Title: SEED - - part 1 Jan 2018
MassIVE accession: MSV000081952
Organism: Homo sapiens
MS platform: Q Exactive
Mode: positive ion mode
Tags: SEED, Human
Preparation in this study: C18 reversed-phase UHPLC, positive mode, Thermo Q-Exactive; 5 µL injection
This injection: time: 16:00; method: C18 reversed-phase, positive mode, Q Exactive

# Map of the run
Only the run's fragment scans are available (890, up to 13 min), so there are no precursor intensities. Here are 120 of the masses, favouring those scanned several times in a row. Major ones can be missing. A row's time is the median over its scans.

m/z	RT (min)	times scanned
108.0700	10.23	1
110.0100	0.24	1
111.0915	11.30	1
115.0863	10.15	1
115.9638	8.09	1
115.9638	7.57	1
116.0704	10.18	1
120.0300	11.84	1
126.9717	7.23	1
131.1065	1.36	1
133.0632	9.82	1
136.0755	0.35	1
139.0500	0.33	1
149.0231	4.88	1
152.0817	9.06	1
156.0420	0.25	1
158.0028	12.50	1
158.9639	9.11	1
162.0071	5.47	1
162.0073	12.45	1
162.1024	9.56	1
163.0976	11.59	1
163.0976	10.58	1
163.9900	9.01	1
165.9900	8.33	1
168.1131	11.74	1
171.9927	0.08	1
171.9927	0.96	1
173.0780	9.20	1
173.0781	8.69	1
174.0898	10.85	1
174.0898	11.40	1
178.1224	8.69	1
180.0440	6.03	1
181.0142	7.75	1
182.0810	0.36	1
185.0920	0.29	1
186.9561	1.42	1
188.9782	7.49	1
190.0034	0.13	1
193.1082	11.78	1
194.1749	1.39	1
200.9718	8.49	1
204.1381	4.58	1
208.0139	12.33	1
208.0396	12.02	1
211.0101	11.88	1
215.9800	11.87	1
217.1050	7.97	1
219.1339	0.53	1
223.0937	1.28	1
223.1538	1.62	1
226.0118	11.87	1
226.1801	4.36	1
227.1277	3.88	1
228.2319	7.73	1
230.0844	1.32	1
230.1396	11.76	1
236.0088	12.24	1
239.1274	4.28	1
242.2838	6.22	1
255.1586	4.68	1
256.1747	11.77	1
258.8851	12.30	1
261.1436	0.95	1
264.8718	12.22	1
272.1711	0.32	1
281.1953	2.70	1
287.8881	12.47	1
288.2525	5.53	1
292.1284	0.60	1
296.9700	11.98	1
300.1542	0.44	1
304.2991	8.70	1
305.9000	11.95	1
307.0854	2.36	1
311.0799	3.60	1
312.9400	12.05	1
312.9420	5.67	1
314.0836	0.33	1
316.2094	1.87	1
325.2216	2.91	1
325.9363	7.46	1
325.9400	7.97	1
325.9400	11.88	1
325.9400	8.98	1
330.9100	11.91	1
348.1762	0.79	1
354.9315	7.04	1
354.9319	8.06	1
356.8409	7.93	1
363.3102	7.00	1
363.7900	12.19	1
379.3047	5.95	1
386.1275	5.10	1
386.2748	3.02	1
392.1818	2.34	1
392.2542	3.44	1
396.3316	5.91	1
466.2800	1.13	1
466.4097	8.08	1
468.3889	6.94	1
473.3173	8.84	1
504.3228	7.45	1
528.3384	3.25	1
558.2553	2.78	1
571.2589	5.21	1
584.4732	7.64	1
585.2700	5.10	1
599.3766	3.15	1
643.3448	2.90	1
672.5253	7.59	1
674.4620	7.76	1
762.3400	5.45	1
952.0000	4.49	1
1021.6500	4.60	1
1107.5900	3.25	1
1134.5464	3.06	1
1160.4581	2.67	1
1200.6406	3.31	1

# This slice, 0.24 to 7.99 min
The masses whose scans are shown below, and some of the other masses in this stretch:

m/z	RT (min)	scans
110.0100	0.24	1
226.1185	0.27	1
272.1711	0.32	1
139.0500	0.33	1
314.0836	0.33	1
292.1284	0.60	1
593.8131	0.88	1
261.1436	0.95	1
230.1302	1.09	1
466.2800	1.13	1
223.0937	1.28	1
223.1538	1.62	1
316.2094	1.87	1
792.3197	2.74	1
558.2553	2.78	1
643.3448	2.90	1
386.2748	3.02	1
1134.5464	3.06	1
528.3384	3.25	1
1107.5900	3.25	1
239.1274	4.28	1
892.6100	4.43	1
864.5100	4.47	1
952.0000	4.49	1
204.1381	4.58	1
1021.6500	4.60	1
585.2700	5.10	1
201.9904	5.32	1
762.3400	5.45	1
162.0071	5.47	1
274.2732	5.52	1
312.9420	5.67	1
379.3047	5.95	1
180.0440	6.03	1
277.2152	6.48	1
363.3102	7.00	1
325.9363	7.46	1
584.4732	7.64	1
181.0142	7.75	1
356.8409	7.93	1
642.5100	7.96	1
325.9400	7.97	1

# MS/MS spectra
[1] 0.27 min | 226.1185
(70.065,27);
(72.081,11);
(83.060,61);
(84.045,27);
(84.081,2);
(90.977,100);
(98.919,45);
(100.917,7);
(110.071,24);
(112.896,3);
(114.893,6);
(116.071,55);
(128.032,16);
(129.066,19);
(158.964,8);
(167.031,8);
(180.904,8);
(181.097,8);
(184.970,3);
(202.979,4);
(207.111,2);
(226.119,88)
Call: The ion is C10H16N3O3+. Another ion of the same compound would help confirm this. Estimated probability 0.90.
Peaks: m/z 226.119 C10H16N3O3+ precursor; m/z 181.097 C9H13N2O2+ (loss of CH3NO); m/z 129.066 C5H9N2O2+ (loss of C5H7NO); m/z 116.071 C5H10NO2+; m/z 110.071 C5H8N3+; m/z 84.045 C4H6NO+; m/z 83.060 C4H7N2+; m/z 72.081 C4H10N+; m/z 70.065 C4H8N+

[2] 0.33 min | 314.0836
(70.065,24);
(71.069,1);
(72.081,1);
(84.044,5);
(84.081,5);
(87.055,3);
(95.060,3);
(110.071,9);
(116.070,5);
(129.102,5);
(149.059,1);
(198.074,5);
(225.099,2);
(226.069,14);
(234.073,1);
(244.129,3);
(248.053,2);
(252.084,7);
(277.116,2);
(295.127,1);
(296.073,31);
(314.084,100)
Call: Losses from the precursor: H2O to 296.073. Ranked ion formulas (unconfirmed): C11H17NNaO8+ 0.79. The first would be C11H17NO8 as [M+Na]+. Assuming C11H17NNaO8+: assigned product ions: 296.073 C11H15NNaO7+, 252.084 C10H15NNaO5+, 234.073 C10H13NNaO4+, 226.069 C8H13NNaO5+, 198.074 C7H13NNaO4+, 116.070 C5H10NO2+, 84.081 C5H10N+, 84.044 C4H6NO+, 70.065 C4H8N+. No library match.

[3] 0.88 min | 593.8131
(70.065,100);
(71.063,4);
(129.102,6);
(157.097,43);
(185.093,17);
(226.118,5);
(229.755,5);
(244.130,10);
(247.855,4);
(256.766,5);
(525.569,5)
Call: Fragments with one fitting formula: 157.097 C7H13N2O2+, 129.102 C6H13N2O+, 70.065 C4H8N+. Formula: undetermined. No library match.

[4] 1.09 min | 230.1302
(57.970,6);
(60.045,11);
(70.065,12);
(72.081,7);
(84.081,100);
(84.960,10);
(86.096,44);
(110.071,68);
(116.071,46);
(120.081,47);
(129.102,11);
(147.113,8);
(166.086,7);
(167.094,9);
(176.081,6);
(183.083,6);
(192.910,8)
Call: Fragments with one fitting formula: 129.102 C6H13N2O+, 120.081 C8H10N+, 110.071 C5H8N3+, 86.096 C5H12N+, 84.081 C5H10N+, 72.081 C4H10N+, 70.065 C4H8N+, 60.045 C2H6NO+. Formula: undetermined. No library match.

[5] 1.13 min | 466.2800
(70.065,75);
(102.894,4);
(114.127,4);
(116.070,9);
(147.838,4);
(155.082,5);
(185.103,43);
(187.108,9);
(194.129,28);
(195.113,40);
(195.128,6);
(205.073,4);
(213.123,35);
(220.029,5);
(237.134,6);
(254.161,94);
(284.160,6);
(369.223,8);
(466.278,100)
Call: Fragments with one fitting formula: 155.082 C7H11N2O2+, 116.070 C5H10NO2+, 70.065 C4H8N+. Formula: undetermined. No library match.

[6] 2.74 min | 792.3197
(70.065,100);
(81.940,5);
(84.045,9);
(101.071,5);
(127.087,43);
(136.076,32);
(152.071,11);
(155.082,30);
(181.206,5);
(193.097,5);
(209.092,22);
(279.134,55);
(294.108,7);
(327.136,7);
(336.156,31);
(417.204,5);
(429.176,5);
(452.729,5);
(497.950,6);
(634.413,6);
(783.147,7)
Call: Fragments with one fitting formula: 155.082 C7H11N2O2+, 152.071 C8H10NO2+, 136.076 C8H10NO+, 127.087 C6H11N2O+, 101.071 C4H9N2O+, 84.045 C4H6NO+, 70.065 C4H8N+. Formula: undetermined. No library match.

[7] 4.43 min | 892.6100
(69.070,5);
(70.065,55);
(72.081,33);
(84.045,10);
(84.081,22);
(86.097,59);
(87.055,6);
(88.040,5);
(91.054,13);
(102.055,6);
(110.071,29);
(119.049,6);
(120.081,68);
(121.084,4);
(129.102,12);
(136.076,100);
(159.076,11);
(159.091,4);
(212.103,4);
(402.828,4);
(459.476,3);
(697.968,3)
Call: Fragments with one fitting formula: 159.076 C6H11N2O3+, 136.076 C8H10NO+, 129.102 C6H13N2O+, 120.081 C8H10N+, 110.071 C5H8N3+, 102.055 C4H8NO2+, 91.054 C7H7+, 88.040 C3H6NO2+, 87.055 C3H7N2O+, 86.097 C5H12N+, 84.081 C5H10N+, 84.045 C4H6NO+, 72.081 C4H10N+, 70.065 C4H8N+. Formula: undetermined. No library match.

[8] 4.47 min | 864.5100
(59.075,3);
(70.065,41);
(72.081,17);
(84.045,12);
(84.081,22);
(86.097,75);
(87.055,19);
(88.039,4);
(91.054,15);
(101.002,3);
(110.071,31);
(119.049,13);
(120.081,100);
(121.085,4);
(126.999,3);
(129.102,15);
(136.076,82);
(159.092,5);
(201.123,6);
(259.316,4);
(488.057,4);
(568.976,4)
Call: Fragments with one fitting formula: 136.076 C8H10NO+, 129.102 C6H13N2O+, 120.081 C8H10N+, 110.071 C5H8N3+, 91.054 C7H7+, 87.055 C3H7N2O+, 86.097 C5H12N+, 84.081 C5H10N+, 84.045 C4H6NO+, 72.081 C4H10N+, 70.065 C4H8N+. Formula: undetermined. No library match.

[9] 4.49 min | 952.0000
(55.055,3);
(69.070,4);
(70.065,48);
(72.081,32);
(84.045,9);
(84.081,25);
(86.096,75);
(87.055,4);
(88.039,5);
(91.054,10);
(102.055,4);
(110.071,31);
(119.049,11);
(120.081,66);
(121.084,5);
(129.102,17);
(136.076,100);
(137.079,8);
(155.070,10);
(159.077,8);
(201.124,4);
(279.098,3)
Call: Fragments with one fitting formula: 159.077 C6H11N2O3+, 155.070 C8H11O3+, 136.076 C8H10NO+, 129.102 C6H13N2O+, 120.081 C8H10N+, 110.071 C5H8N3+, 91.054 C7H7+, 86.096 C5H12N+, 84.081 C5H10N+, 84.045 C4H6NO+, 72.081 C4H10N+, 70.065 C4H8N+. Formula: undetermined. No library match.

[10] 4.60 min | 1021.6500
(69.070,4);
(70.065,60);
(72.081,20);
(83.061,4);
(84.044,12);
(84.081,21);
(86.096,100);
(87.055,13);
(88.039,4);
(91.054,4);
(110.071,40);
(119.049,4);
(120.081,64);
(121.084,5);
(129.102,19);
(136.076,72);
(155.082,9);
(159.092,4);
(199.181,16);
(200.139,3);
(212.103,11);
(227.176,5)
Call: Fragments with one fitting formula: 155.082 C7H11N2O2+, 136.076 C8H10NO+, 129.102 C6H13N2O+, 120.081 C8H10N+, 110.071 C5H8N3+, 87.055 C3H7N2O+, 86.096 C5H12N+, 84.081 C5H10N+, 84.044 C4H6NO+, 72.081 C4H10N+, 70.065 C4H8N+. Formula: undetermined. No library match.

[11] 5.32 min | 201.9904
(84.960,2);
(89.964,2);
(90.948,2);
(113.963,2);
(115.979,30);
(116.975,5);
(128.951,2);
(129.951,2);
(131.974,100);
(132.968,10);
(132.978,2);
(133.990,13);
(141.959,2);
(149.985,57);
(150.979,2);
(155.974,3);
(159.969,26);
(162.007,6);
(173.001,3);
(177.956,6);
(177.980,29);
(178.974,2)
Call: Likely inorganic or metal-containing ion. Estimated probability 0.80.

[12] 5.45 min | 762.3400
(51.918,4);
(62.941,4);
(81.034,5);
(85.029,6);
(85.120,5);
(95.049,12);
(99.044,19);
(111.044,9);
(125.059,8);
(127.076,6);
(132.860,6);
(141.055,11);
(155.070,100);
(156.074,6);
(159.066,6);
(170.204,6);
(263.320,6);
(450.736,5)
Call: Fragments with one fitting formula: 155.070 C8H11O3+, 141.055 C7H9O3+, 127.076 C7H11O2+, 125.059 C7H9O2+, 111.044 C6H7O2+, 99.044 C5H7O2+, 95.049 C6H7O+, 85.029 C4H5O2+, 81.034 C5H5O+. Formula: undetermined. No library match.

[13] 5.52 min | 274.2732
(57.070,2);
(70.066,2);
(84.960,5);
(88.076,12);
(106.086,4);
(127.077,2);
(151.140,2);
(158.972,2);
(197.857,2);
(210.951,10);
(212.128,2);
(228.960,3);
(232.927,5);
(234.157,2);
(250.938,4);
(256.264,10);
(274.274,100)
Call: The ion is C16H36NO2+.

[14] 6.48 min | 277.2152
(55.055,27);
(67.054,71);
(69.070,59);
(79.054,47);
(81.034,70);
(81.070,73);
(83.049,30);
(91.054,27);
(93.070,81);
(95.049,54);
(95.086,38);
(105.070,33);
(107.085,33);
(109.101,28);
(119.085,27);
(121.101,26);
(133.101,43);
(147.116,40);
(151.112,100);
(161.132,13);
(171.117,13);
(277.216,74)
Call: A weak lead: FA 18:3;O, C18H30O3, [M+H-H2O]+. Estimated probability 0.55.
Peaks: m/z 277.216 C18H29O2+ precursor; m/z 161.132 C12H17+; m/z 151.112 C10H15O+; m/z 147.116 C11H15+; m/z 133.101 C10H13+; m/z 121.101 C9H13+; m/z 119.085 C9H11+; m/z 109.101 C8H13+; m/z 107.085 C8H11+; m/z 105.070 C8H9+; m/z 95.086 C7H11+; m/z 95.049 C6H7O+; m/z 93.070 C7H9+; m/z 91.054 C7H7+; m/z 83.049 C5H7O+; m/z 81.070 C6H9+; m/z 81.034 C5H5O+; m/z 79.054 C6H7+; m/z 69.070 C5H9+; m/z 67.054 C5H7+; m/z 55.055 C4H7+

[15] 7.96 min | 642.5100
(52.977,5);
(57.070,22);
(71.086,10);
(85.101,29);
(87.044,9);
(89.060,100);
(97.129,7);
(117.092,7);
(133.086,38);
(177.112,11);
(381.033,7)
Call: Fragments with one fitting formula: 133.086 C6H13O3+, 89.060 C4H9O2+, 87.044 C4H7O2+, 85.101 C6H13+, 71.086 C5H11+, 57.070 C4H9+. Formula: undetermined. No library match.

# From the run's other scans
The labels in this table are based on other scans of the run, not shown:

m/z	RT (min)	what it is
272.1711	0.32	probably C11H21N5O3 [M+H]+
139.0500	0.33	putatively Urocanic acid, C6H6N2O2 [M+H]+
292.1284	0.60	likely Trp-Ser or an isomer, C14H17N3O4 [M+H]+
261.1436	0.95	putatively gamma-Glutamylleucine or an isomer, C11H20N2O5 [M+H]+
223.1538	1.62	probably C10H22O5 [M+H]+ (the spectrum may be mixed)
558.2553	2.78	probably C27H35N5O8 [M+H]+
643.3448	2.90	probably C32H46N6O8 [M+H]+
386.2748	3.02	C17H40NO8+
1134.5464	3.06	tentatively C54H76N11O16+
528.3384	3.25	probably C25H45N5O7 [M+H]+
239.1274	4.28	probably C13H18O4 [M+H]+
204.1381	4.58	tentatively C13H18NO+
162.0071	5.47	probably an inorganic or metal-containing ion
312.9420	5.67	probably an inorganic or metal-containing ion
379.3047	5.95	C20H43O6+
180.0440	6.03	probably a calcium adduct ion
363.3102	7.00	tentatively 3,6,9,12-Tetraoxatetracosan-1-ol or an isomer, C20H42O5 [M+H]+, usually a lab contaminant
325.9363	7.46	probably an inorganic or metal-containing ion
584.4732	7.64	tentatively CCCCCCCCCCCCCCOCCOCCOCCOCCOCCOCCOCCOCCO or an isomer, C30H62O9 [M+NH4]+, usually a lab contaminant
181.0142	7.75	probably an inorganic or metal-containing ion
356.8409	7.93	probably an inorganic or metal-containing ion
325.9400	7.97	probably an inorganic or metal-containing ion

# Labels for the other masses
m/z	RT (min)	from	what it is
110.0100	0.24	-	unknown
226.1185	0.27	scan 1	probably C10H16N3O3+
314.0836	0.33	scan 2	unknown
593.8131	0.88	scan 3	unknown
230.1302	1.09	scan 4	unknown
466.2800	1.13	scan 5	unknown
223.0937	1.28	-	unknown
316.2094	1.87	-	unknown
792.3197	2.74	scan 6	unknown
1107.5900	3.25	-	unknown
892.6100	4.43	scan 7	unknown
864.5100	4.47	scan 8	unknown
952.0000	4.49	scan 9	unknown
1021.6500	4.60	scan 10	unknown
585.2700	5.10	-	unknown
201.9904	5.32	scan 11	probably an inorganic or metal-containing ion
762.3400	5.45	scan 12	unknown
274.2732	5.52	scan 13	probably C16H36NO2+
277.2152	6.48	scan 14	tentatively FA 18:3;O, C18H30O3 [M+H-H2O]+
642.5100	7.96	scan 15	unknown